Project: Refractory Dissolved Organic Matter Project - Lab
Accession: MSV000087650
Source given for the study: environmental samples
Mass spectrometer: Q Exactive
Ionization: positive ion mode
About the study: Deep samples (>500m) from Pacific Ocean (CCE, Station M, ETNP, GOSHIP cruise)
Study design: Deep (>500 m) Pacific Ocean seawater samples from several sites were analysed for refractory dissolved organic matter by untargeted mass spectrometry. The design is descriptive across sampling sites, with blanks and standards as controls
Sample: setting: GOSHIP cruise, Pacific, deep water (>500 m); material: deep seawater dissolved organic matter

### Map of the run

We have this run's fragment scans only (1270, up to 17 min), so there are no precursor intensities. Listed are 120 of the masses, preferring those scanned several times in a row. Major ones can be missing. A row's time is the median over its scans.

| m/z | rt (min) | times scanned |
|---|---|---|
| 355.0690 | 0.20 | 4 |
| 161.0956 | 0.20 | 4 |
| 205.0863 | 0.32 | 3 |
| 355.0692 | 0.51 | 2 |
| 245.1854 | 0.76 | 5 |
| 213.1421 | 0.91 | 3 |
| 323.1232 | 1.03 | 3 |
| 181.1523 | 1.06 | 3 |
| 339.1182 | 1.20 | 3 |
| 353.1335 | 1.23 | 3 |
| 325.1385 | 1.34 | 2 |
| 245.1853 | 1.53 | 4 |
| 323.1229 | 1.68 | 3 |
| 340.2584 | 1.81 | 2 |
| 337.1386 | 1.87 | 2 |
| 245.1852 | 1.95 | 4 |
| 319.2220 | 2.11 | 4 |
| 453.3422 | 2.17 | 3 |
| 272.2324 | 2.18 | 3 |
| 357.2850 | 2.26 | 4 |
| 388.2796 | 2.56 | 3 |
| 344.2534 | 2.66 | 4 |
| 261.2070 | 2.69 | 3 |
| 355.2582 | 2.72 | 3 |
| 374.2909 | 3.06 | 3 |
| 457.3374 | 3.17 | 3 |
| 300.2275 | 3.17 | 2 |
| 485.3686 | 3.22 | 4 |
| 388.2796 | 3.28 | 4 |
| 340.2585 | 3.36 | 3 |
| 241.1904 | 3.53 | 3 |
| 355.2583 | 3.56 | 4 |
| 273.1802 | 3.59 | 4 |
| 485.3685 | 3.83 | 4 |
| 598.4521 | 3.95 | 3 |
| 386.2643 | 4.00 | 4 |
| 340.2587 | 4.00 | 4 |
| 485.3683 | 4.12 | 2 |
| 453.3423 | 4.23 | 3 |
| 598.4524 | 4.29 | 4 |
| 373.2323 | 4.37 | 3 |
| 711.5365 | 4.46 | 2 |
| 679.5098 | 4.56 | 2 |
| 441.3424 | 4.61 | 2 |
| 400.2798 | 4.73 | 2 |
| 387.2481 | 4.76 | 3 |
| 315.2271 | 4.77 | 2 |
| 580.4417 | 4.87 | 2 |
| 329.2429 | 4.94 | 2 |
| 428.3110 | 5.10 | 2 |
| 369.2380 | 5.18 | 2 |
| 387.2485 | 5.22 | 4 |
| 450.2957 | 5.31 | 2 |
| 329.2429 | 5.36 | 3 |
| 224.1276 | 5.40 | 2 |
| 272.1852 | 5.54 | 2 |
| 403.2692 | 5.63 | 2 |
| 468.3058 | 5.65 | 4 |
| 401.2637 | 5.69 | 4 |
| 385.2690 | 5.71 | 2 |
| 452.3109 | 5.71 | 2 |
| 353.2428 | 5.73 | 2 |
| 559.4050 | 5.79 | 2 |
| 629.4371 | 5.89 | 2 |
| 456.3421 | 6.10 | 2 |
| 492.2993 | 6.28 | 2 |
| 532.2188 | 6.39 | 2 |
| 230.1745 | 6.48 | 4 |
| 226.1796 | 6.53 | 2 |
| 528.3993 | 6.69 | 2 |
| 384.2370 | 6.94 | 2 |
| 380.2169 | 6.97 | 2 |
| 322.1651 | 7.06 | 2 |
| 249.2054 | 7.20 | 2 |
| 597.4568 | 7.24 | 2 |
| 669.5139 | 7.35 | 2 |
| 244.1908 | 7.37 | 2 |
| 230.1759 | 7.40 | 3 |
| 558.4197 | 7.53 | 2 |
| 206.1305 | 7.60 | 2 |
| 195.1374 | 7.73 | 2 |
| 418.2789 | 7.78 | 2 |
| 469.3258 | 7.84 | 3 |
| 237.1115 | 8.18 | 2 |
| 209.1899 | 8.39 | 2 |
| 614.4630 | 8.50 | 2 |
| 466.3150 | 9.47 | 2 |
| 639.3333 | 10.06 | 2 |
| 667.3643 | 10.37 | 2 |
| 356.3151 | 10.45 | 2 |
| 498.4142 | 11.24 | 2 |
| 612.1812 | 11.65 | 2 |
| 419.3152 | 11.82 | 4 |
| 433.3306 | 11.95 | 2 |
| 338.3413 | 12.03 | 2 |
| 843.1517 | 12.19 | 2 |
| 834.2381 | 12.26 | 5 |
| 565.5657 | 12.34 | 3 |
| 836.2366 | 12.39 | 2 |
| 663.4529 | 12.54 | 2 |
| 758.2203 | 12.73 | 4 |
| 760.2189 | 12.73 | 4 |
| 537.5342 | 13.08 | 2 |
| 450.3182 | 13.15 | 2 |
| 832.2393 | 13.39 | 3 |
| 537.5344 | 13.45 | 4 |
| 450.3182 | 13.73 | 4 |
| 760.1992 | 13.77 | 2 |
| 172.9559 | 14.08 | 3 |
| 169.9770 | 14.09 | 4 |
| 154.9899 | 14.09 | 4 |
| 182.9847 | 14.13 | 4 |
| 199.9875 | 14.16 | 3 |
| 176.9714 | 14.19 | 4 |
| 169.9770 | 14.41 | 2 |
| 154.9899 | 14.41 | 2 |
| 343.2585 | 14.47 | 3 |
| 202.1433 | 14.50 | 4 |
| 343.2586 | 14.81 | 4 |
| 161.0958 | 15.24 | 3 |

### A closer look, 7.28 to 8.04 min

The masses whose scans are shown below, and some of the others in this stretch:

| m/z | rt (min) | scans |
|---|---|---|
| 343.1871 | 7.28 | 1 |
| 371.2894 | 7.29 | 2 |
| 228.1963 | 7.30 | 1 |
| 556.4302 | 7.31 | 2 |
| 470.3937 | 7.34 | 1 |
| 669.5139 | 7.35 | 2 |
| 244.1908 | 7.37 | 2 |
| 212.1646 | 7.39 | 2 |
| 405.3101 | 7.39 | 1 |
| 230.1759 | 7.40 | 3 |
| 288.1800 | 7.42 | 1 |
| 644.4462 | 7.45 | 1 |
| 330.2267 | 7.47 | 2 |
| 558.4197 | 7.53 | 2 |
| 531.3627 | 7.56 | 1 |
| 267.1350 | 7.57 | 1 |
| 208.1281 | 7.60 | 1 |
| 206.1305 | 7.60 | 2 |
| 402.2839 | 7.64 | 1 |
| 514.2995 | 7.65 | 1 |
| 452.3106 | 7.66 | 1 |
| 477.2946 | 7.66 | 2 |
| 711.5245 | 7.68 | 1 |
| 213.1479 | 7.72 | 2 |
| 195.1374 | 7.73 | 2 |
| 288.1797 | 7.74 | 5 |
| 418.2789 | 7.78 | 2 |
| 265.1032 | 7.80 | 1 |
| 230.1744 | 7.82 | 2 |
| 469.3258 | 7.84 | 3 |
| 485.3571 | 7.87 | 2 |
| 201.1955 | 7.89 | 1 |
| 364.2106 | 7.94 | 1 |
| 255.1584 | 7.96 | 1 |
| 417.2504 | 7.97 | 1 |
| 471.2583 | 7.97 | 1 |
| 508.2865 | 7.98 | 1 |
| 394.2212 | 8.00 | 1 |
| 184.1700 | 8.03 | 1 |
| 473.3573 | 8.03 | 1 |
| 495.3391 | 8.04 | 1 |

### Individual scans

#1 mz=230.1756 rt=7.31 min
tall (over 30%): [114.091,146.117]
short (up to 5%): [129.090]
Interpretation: Likely formula C12H23NO3 ([M+H]+, ion C12H24NO3+). Estimated probability 0.95. Likely class: Fatty Acyls.
Ranked candidates for C12H23NO3 [M+H]+: methyl 6-(pentanoylamino)hexanoate, CCCCC(=O)NCCCCCC(=O)OC: 0.26 | 6-(hexanoylamino)hexanoic acid, CCCCCC(=O)NCCCCCC(=O)O: 0.10 | methyl 6-(3-methylbutanoylamino)hexanoate, COC(=O)CCCCCNC(=O)CC(C)C: 0.09 | not listed: 0.55
Annotated peaks: 146.117 C7H16NO2+ loss of C5H8O | 129.090 C7H13O2+ loss of C5H11NO | 114.091 C6H12NO+ loss of C6H12O2

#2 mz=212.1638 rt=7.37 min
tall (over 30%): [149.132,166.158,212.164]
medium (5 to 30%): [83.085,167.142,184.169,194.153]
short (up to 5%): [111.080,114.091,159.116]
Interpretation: Composition C12H22NO2+; not identified further. Estimated probability 1.00.
Annotated peaks: 212.164 C12H22NO2+ (precursor) | 194.153 C12H20NO+ loss of H2O | 184.169 C11H22NO+ loss of CO | 167.142 C11H19O+ loss of CH3NO | 166.158 C11H20N+ loss of CH2O2 | 159.116 C12H15+ loss of 2 H2O + NH3 | 149.132 C11H17+ loss of CH5NO2 | 114.091 C6H12NO+ loss of C6H10O | 111.080 C7H11O+ loss of C5H11NO | 83.085 C6H11+ loss of C6H11NO2

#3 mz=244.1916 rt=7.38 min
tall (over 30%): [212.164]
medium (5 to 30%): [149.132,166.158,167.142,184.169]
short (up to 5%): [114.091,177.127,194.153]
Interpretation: Likely formula C13H25NO3 ([M+H]+, ion C13H26NO3+). Estimated probability 0.98. Likely class: Fatty Acyls.
Annotated peaks: 212.164 C12H22NO2+ loss of CH4O | 194.153 C12H20NO+ | 184.169 C11H22NO+ loss of C2H4O2 | 177.127 C12H17O+ | 167.142 C11H19O+ loss of C2H7NO2 | 166.158 C11H20N+ loss of C2H6O3 | 149.132 C11H17+ | 114.091 C6H12NO+ loss of C7H14O2

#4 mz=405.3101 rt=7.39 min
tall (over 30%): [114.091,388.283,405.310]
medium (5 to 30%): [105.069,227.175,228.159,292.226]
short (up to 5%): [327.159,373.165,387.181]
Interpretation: Likely formula C24H40N2O3 ([M+H]+, ion C24H41N2O3+). Estimated probability 0.92.
Annotated peaks: 405.310 C24H41N2O3+ (precursor) | 388.283 C24H38NO3+ loss of NH3 | 292.226 C18H30NO2+ loss of C6H11NO | 228.159 C12H22NO3+ loss of C12H19N | 227.175 C12H23N2O2+ loss of C12H18O | 114.091 C6H12NO+ | 105.069 C8H9+

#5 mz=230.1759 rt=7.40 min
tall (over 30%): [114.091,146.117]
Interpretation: Likely formula C12H23NO3 ([M+H]+, ion C12H24NO3+). Estimated probability 0.95.
Ranked candidates for C12H23NO3 [M+H]+: methyl 6-(pentanoylamino)hexanoate, CCCCC(=O)NCCCCCC(=O)OC: 0.26 | 6-(hexanoylamino)hexanoic acid, CCCCCC(=O)NCCCCCC(=O)O: 0.10 | methyl 6-(3-methylbutanoylamino)hexanoate, COC(=O)CCCCCNC(=O)CC(C)C: 0.09 | not listed: 0.55
Annotated peaks: 146.117 C7H16NO2+ loss of C5H8O | 114.091 C6H12NO+ loss of C6H12O2

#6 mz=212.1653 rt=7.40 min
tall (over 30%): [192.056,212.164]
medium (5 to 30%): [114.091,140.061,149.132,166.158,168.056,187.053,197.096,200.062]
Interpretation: Best ion formula, uncertain: C12H22NO2+.

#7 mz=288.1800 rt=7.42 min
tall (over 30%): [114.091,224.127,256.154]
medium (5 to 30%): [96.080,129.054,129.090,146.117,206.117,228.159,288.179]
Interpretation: Likely formula C14H25NO5 ([M+H]+, ion C14H26NO5+). Estimated probability 1.00. Likely class: Fatty Acyls.
Ranked candidates for C14H25NO5 [M+H]+: COC(=O)CCCCCNC(=O)CCCCCC(=O)O (in silico): 0.10 | COC(=O)CCCCCNC(=O)CCCCC(=O)OC (in silico): 0.05 | not listed: 0.85
Annotated peaks: 288.179 C14H26NO5+ (precursor) | 256.154 C13H22NO4+ loss of CH4O | 228.159 C12H22NO3+ loss of C2H4O2 | 224.127 C12H18NO3+ | 206.117 C12H16NO2+ | 146.117 C7H16NO2+ loss of C7H10O3 | 129.090 C7H13O2+ loss of C7H13NO3 | 129.054 C6H9O3+ loss of C8H17NO2 | 114.091 C6H12NO+ loss of C8H14O4 | 96.080 C6H10N+ loss of C8H16O5

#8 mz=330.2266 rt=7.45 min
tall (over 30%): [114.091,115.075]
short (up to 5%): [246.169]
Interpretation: Composition C17H32NO5+; not identified further. Estimated probability 0.98.
Annotated peaks: 246.169 C12H24NO4+ loss of C5H8O | 115.075 C6H11O2+ | 114.091 C6H12NO+

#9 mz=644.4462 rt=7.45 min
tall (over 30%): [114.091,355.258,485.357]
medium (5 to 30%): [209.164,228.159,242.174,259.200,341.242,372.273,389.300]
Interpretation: Small ions: 114.091 C6H12NO+. Formula: undetermined. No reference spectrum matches.

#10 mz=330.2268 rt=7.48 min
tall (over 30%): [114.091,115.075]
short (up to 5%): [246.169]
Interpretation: Composition C17H32NO5+; not identified further. Estimated probability 0.98.
Annotated peaks: 246.169 C12H24NO4+ loss of C5H8O | 115.075 C6H11O2+ | 114.091 C6H12NO+

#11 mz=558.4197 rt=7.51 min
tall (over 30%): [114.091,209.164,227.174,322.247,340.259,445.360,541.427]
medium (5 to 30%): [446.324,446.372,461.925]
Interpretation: Composition C27H60NO10+; not identified further. This scan alone may not settle the call.

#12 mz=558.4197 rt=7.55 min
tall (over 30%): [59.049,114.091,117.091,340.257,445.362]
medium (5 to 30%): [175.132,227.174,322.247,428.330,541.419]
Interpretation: Best ion formula, uncertain: C27H60NO10+. Estimated probability 0.57.
Annotated peaks: 175.132 C9H19O3+ | 117.091 C6H13O2+ | 59.049 C3H7O+

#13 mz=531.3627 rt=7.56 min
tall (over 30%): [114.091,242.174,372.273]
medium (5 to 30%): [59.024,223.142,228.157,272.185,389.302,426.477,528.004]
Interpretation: Small ions: 114.091 C6H12NO+. Ranked ion formulas (unconfirmed): C27H51N2O8+ 0.36. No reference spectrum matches.

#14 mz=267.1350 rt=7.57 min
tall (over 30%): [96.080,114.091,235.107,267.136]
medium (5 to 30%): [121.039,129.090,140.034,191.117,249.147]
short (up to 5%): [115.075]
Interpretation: Small ions: 140.034 C6H6NO3+, 129.090 C7H13O2+, 114.091 C6H12NO+, 96.080 C6H10N+. Formula: undetermined. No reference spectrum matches.

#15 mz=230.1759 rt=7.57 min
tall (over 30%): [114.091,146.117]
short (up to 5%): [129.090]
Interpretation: Likely formula C12H23NO3 ([M+H]+, ion C12H24NO3+). Estimated probability 0.95. Likely class: Fatty Acyls.
Ranked candidates for C12H23NO3 [M+H]+: methyl 6-(pentanoylamino)hexanoate, CCCCC(=O)NCCCCCC(=O)OC: 0.26 | 6-(hexanoylamino)hexanoic acid, CCCCCC(=O)NCCCCCC(=O)O: 0.10 | methyl 6-(3-methylbutanoylamino)hexanoate, COC(=O)CCCCCNC(=O)CC(C)C: 0.09 | not listed: 0.55
Annotated peaks: 146.117 C7H16NO2+ loss of C5H8O | 129.090 C7H13O2+ loss of C5H11NO | 114.091 C6H12NO+ loss of C6H12O2

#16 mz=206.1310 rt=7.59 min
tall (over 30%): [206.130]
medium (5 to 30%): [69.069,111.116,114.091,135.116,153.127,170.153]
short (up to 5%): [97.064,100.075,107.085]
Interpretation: Best ion formula, uncertain: C10H21ClNO+. Estimated probability 0.80.
Annotated peaks: 206.130 C10H21ClNO+ (precursor) | 170.153 C10H20NO+ loss of HCl | 114.091 C6H12NO+ loss of C4H9Cl | 111.116 C8H15+ loss of C2H6ClNO | 107.085 C8H11+ | 100.075 C5H10NO+ loss of C5H11Cl | 97.064 C6H9O+ | 69.069 C5H9+ loss of C5H12ClNO

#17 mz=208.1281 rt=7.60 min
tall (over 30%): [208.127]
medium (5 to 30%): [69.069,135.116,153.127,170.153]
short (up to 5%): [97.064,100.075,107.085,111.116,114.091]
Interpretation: Small ions: 135.116 C10H15+, 100.075 C5H10NO+. Formula: undetermined. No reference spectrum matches.

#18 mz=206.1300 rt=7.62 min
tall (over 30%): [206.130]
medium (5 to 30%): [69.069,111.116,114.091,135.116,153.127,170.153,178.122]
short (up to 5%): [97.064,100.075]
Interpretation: Best ion formula, uncertain: C10H21ClNO+. Estimated probability 0.80.
Annotated peaks: 206.130 C10H21ClNO+ (precursor) | 170.153 C10H20NO+ loss of HCl | 114.091 C6H12NO+ loss of C4H9Cl | 111.116 C8H15+ loss of C2H6ClNO | 100.075 C5H10NO+ loss of C5H11Cl | 97.064 C6H9O+ | 69.069 C5H9+ loss of C5H12ClNO

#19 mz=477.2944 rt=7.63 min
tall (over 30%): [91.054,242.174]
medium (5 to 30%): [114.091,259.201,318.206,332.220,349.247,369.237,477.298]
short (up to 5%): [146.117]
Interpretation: Likely formula C26H40N2O6 ([M+H]+, ion C26H41N2O6+). Estimated probability 0.95.
Annotated peaks: 477.298 C26H41N2O6+ (precursor) | 369.237 C19H33N2O5+ loss of C7H8O | 349.247 C20H33N2O3+ loss of C6H8O3 | 332.220 C20H30NO3+ loss of C6H11NO3 | 318.206 C19H28NO3+ loss of C7H13NO3 | 259.201 C13H27N2O3+ | 242.174 C13H24NO3+ | 146.117 C7H16NO2+ | 114.091 C6H12NO+ | 91.054 C7H7+

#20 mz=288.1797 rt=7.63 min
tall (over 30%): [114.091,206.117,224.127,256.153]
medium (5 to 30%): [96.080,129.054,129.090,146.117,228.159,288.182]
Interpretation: Likely formula C14H25NO5 ([M+H]+, ion C14H26NO5+). Estimated probability 1.00.
Ranked candidates for C14H25NO5 [M+H]+: COC(=O)CCCCCNC(=O)CCCCCC(=O)O (in silico): 0.10 | COC(=O)CCCCCNC(=O)CCCCC(=O)OC (in silico): 0.05 | not listed: 0.85
Annotated peaks: 288.182 C14H26NO5+ (precursor) | 256.153 C13H22NO4+ loss of CH4O | 228.159 C12H22NO3+ loss of C2H4O2 | 224.127 C12H18NO3+ | 206.117 C12H16NO2+ | 146.117 C7H16NO2+ loss of C7H10O3 | 129.090 C7H13O2+ loss of C7H13NO3 | 129.054 C6H9O3+ loss of C8H17NO2 | 114.091 C6H12NO+ loss of C8H14O4 | 96.080 C6H10N+ loss of C8H16O5

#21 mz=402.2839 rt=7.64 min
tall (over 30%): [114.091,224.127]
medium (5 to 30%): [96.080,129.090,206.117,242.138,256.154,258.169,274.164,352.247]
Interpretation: Likely formula C21H39NO6 ([M+H]+, ion C21H40NO6+). Estimated probability 0.84. Likely class: Fatty Acyls.
Annotated peaks: 352.247 C20H34NO4+ | 274.164 C13H24NO5+ loss of C8H16O | 258.169 C13H24NO4+ loss of C8H16O2 | 256.154 C13H22NO4+ loss of C8H18O2 | 242.138 C12H20NO4+ loss of C9H20O2 | 206.117 C12H16NO2+ | 129.090 C7H13O2+ | 114.091 C6H12NO+ | 96.080 C6H10N+

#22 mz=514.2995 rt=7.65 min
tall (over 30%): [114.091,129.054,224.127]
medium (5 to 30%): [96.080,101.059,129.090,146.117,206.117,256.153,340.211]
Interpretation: Ranked ion formulas (unconfirmed): C26H44NO9+ 0.80. If C26H44NO9+: peaks explained: 340.211 C18H30NO5+, 256.153 C13H22NO4+, 224.127 C12H18NO3+, 206.117 C12H16NO2+, 146.117 C7H16NO2+, 129.090 C7H13O2+, 129.054 C6H9O3+, 114.091 C6H12NO+, 101.059 C5H9O2+, 96.080 C6H10N+. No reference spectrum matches.

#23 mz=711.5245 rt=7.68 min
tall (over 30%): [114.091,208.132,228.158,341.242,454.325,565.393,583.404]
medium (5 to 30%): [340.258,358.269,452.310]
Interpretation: Small ions: 114.091 C6H12NO+. Ranked ion formulas (unconfirmed): C38H71N4O8+ 0.11. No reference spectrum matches.

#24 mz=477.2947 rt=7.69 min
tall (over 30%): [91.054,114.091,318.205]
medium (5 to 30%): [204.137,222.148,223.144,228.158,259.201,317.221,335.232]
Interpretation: Likely formula C26H40N2O6 ([M+H]+, ion C26H41N2O6+). Estimated probability 0.97.
Annotated peaks: 335.232 C19H31N2O3+ loss of C7H10O3 | 318.205 C19H28NO3+ loss of C7H13NO3 | 317.221 C19H29N2O2+ loss of C7H12O4 | 259.201 C13H27N2O3+ | 228.158 C12H22NO3+ | 223.144 C12H19N2O2+ | 222.148 C13H20NO2+ | 204.137 C13H18NO+ | 114.091 C6H12NO+ | 91.054 C7H7+

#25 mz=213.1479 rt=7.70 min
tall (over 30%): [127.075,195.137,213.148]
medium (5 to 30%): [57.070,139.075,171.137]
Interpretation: Composition C12H21O3+; not identified further. Estimated probability 1.00.
Annotated peaks: 213.148 C12H21O3+ (precursor) | 195.137 C12H19O2+ loss of H2O | 171.137 C10H19O2+ loss of C2H2O | 139.075 C8H11O2+ loss of C4H10O | 127.075 C7H11O2+ loss of C5H10O | 57.070 C4H9+ loss of C8H12O3

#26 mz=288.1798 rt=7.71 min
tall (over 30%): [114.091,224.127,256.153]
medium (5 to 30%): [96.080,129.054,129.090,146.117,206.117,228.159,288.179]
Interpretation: Composition C14H26NO5+; not identified further. Estimated probability 1.00. Likely class: Fatty Acyls.
Annotated peaks: 288.179 C14H26NO5+ (precursor) | 256.153 C13H22NO4+ loss of CH4O | 228.159 C12H22NO3+ loss of C2H4O2 | 224.127 C12H18NO3+ | 206.117 C12H16NO2+ | 146.117 C7H16NO2+ loss of C7H10O3 | 129.090 C7H13O2+ loss of C7H13NO3 | 129.054 C6H9O3+ loss of C8H17NO2 | 114.091 C6H12NO+ loss of C8H14O4 | 96.080 C6H10N+ loss of C8H16O5

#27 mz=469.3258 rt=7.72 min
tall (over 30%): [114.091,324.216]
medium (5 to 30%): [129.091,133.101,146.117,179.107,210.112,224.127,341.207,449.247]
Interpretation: Formula C25H44N2O6 ([M+H]+), rings plus double bonds: 5. No structure assigned.
Annotated peaks: 341.207 C17H29N2O5+ loss of C8H16O | 324.216 C18H30NO4+ loss of C7H15NO2 | 224.127 C12H18NO3+ | 210.112 C11H16NO3+ | 179.107 C11H15O2+ | 146.117 C7H16NO2+ | 133.101 C10H13+ | 129.091 C7H13O2+ | 114.091 C6H12NO+

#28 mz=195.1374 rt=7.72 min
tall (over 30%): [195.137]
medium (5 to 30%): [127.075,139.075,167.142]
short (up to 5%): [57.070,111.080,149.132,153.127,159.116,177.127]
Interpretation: Composition C12H19O2+; not identified further. Estimated probability 1.00.
Annotated peaks: 195.137 C12H19O2+ (precursor) | 177.127 C12H17O+ loss of H2O | 167.142 C11H19O+ loss of CO | 159.116 C12H15+ loss of 2 H2O | 153.127 C10H17O+ loss of C2H2O | 149.132 C11H17+ loss of CH2O2 | 139.075 C8H11O2+ loss of C4H8 | 127.075 C7H11O2+ loss of C5H8 | 111.080 C7H11O+ loss of C5H8O | 57.070 C4H9+ loss of C8H10O2

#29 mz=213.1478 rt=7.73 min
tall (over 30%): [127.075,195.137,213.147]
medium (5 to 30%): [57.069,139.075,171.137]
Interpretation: Composition C12H21O3+; not identified further. Estimated probability 1.00.
Annotated peaks: 213.147 C12H21O3+ (precursor) | 195.137 C12H19O2+ loss of H2O | 171.137 C10H19O2+ loss of C2H2O | 139.075 C8H11O2+ loss of C4H10O | 127.075 C7H11O2+ loss of C5H10O | 57.069 C4H9+ loss of C8H12O3

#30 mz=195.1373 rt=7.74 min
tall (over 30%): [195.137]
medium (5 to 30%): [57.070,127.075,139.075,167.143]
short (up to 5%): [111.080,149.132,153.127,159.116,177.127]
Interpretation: Composition C12H19O2+; not identified further. Estimated probability 1.00.
Annotated peaks: 195.137 C12H19O2+ (precursor) | 177.127 C12H17O+ loss of H2O | 167.143 C11H19O+ loss of CO | 159.116 C12H15+ loss of 2 H2O | 153.127 C10H17O+ loss of C2H2O | 149.132 C11H17+ loss of CH2O2 | 139.075 C8H11O2+ loss of C4H8 | 127.075 C7H11O2+ loss of C5H8 | 111.080 C7H11O+ loss of C5H8O | 57.070 C4H9+ loss of C8H10O2

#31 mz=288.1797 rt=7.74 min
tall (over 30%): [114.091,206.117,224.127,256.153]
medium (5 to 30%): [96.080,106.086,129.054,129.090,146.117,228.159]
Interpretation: Likely formula C14H25NO5 ([M+H]+, ion C14H26NO5+). Estimated probability 0.99. Likely class: Fatty Acyls.
Ranked candidates for C14H25NO5 [M+H]+: COC(=O)CCCCCNC(=O)CCCCCC(=O)O (in silico): 0.10 | COC(=O)CCCCCNC(=O)CCCCC(=O)OC (in silico): 0.05 | not listed: 0.85
Annotated peaks: 256.153 C13H22NO4+ loss of CH4O | 228.159 C12H22NO3+ loss of C2H4O2 | 224.127 C12H18NO3+ | 206.117 C12H16NO2+ | 146.117 C7H16NO2+ loss of C7H10O3 | 129.090 C7H13O2+ loss of C7H13NO3 | 129.054 C6H9O3+ loss of C8H17NO2 | 114.091 C6H12NO+ loss of C8H14O4 | 106.086 C4H12NO2+ loss of C10H14O3 | 96.080 C6H10N+ loss of C8H16O5

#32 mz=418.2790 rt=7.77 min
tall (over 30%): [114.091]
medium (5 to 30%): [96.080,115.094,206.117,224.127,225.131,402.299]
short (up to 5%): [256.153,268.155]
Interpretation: Likely formula C21H39NO7 ([M+H]+, ion C21H40NO7+). Estimated probability 0.93.
Annotated peaks: 256.153 C13H22NO4+ loss of C8H18O3 | 224.127 C12H18NO3+ | 206.117 C12H16NO2+ | 114.091 C6H12NO+ | 96.080 C6H10N+

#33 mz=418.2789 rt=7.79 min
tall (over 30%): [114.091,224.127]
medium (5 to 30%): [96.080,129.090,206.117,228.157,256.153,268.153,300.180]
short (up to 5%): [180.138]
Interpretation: Likely formula C21H39NO7 ([M+H]+, ion C21H40NO7+). Estimated probability 0.97.
Annotated peaks: 300.180 C15H26NO5+ loss of C6H14O2 | 256.153 C13H22NO4+ loss of C8H18O3 | 224.127 C12H18NO3+ | 206.117 C12H16NO2+ | 180.138 C11H18NO+ | 129.090 C7H13O2+ | 114.091 C6H12NO+ | 96.080 C6H10N+

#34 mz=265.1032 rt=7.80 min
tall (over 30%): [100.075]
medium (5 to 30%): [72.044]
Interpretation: Small ions: 100.075 C5H10NO+, 72.044 C3H6NO+. Ranked ion formulas (unconfirmed): C10H21N2O2S2+ 0.14. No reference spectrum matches.

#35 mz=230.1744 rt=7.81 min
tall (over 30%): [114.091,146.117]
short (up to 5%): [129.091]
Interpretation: Likely formula C12H23NO3 ([M+H]+, ion C12H24NO3+). Estimated probability 0.95. Likely class: Fatty Acyls.
Ranked candidates for C12H23NO3 [M+H]+: methyl 6-(pentanoylamino)hexanoate, CCCCC(=O)NCCCCCC(=O)OC: 0.26 | 6-(hexanoylamino)hexanoic acid, CCCCCC(=O)NCCCCCC(=O)O: 0.10 | methyl 6-(3-methylbutanoylamino)hexanoate, COC(=O)CCCCCNC(=O)CC(C)C: 0.09 | not listed: 0.55
Annotated peaks: 146.117 C7H16NO2+ loss of C5H8O | 129.091 C7H13O2+ loss of C5H11NO | 114.091 C6H12NO+ loss of C6H12O2

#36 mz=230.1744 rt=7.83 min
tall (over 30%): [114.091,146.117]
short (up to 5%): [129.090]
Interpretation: Likely formula C12H23NO3 ([M+H]+, ion C12H24NO3+). Estimated probability 0.95. Likely class: Fatty Acyls.
Ranked candidates for C12H23NO3 [M+H]+: methyl 6-(pentanoylamino)hexanoate, CCCCC(=O)NCCCCCC(=O)OC: 0.26 | 6-(hexanoylamino)hexanoic acid, CCCCCC(=O)NCCCCCC(=O)O: 0.10 | methyl 6-(3-methylbutanoylamino)hexanoate, COC(=O)CCCCCNC(=O)CC(C)C: 0.09 | not listed: 0.55
Annotated peaks: 146.117 C7H16NO2+ loss of C5H8O | 129.090 C7H13O2+ loss of C5H11NO | 114.091 C6H12NO+ loss of C6H12O2

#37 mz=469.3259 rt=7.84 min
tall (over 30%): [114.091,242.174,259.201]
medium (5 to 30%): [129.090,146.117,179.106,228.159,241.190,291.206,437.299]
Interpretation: Losses from the precursor: CH4O to 437.299. Ranked ion formulas (unconfirmed): C25H45N2O6+ 0.78. If C25H45N2O6+: fragments: 437.299 C24H41N2O5+, 291.206 C17H27N2O2+, 259.201 C13H27N2O3+, 242.174 C13H24NO3+, 241.190 C13H25N2O2+, 228.159 C12H22NO3+, 179.106 C11H15O2+, 146.117 C7H16NO2+, 129.090 C7H13O2+, 114.091 C6H12NO+. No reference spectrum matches.

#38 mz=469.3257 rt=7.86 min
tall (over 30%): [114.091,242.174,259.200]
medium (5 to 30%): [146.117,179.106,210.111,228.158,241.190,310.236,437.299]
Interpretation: Losses from the precursor: CH4O to 437.299. Ranked ion formulas (unconfirmed): C25H45N2O6+ 0.69. If C25H45N2O6+: assigned ions: 437.299 C24H41N2O5+, 310.236 C18H32NO3+, 259.200 C13H27N2O3+, 242.174 C13H24NO3+, 241.190 C13H25N2O2+, 228.158 C12H22NO3+, 210.111 C11H16NO3+, 179.106 C11H15O2+, 146.117 C7H16NO2+, 114.091 C6H12NO+. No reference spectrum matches.

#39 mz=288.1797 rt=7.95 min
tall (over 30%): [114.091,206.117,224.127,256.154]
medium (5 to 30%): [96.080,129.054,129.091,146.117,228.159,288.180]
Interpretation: Likely formula C14H25NO5 ([M+H]+, ion C14H26NO5+). Estimated probability 1.00. Likely class: Fatty Acyls.
Ranked candidates for C14H25NO5 [M+H]+: COC(=O)CCCCCNC(=O)CCCCCC(=O)O (in silico): 0.10 | COC(=O)CCCCCNC(=O)CCCCC(=O)OC (in silico): 0.05 | not listed: 0.85
Annotated peaks: 288.180 C14H26NO5+ (precursor) | 256.154 C13H22NO4+ loss of CH4O | 228.159 C12H22NO3+ loss of C2H4O2 | 224.127 C12H18NO3+ | 206.117 C12H16NO2+ | 146.117 C7H16NO2+ loss of C7H10O3 | 129.091 C7H13O2+ loss of C7H13NO3 | 129.054 C6H9O3+ loss of C8H17NO2 | 114.091 C6H12NO+ loss of C8H14O4 | 96.080 C6H10N+ loss of C8H16O5

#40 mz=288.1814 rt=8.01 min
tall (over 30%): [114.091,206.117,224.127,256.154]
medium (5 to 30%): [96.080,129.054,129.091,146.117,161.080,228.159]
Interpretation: Likely formula C14H25NO5 ([M+H]+, ion C14H26NO5+). Estimated probability 1.00. Likely class: Fatty Acyls.
Ranked candidates for C14H25NO5 [M+H]+: COC(=O)CCCCCNC(=O)CCCCCC(=O)O (in silico): 0.10 | COC(=O)CCCCCNC(=O)CCCCC(=O)OC (in silico): 0.05 | not listed: 0.85
Annotated peaks: 256.154 C13H22NO4+ loss of CH4O | 228.159 C12H22NO3+ loss of C2H4O2 | 224.127 C12H18NO3+ | 206.117 C12H16NO2+ | 161.080 C7H13O4+ loss of C7H13NO | 146.117 C7H16NO2+ loss of C7H10O3 | 129.091 C7H13O2+ loss of C7H13NO3 | 129.054 C6H9O3+ loss of C8H17NO2 | 114.091 C6H12NO+ loss of C8H14O4 | 96.080 C6H10N+ loss of C8H16O5

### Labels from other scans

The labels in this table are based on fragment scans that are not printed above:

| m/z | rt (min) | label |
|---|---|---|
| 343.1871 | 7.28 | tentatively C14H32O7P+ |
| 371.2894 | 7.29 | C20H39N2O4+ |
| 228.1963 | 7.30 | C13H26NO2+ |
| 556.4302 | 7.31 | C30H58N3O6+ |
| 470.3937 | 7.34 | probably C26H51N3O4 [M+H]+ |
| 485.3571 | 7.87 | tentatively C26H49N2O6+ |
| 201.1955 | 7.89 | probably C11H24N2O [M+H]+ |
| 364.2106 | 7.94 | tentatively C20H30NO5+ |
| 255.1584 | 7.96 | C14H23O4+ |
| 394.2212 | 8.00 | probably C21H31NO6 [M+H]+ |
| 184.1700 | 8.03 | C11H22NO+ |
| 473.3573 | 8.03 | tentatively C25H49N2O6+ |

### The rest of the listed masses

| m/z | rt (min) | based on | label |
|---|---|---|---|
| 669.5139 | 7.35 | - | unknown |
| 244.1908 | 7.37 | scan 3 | probably C13H25NO3 [M+H]+ |
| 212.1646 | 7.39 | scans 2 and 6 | C12H22NO2+ |
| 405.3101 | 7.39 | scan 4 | probably C24H40N2O3 [M+H]+ |
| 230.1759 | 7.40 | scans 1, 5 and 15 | probably C12H23NO3 [M+H]+ |
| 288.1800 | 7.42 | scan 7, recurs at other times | probably C14H25NO5 [M+H]+ (perhaps background, or a peak's tail) |
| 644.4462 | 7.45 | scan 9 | unknown |
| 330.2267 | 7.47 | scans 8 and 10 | C17H32NO5+ |
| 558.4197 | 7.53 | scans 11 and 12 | probably C27H60NO10+ |
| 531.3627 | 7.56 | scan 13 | unknown |
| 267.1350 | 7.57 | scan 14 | unknown |
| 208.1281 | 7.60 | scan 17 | unknown |
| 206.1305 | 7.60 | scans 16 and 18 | tentatively C10H21ClNO+ |
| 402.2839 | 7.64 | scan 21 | probably C21H39NO6 [M+H]+ |
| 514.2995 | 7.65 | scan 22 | unknown |
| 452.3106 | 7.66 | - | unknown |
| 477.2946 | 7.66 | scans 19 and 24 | probably C26H40N2O6 [M+H]+ |
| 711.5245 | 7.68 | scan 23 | unknown |
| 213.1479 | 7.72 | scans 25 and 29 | C12H21O3+ |
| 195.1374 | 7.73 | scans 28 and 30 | C12H19O2+ |
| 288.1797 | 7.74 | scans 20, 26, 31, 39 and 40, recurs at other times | probably C14H25NO5 [M+H]+ (perhaps background, or a peak's tail) |
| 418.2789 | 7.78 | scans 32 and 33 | probably C21H39NO7 [M+H]+ |
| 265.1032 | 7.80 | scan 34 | unknown |
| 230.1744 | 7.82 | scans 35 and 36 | probably C12H23NO3 [M+H]+ |
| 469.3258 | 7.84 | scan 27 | probably C25H44N2O6 [M+H]+ |
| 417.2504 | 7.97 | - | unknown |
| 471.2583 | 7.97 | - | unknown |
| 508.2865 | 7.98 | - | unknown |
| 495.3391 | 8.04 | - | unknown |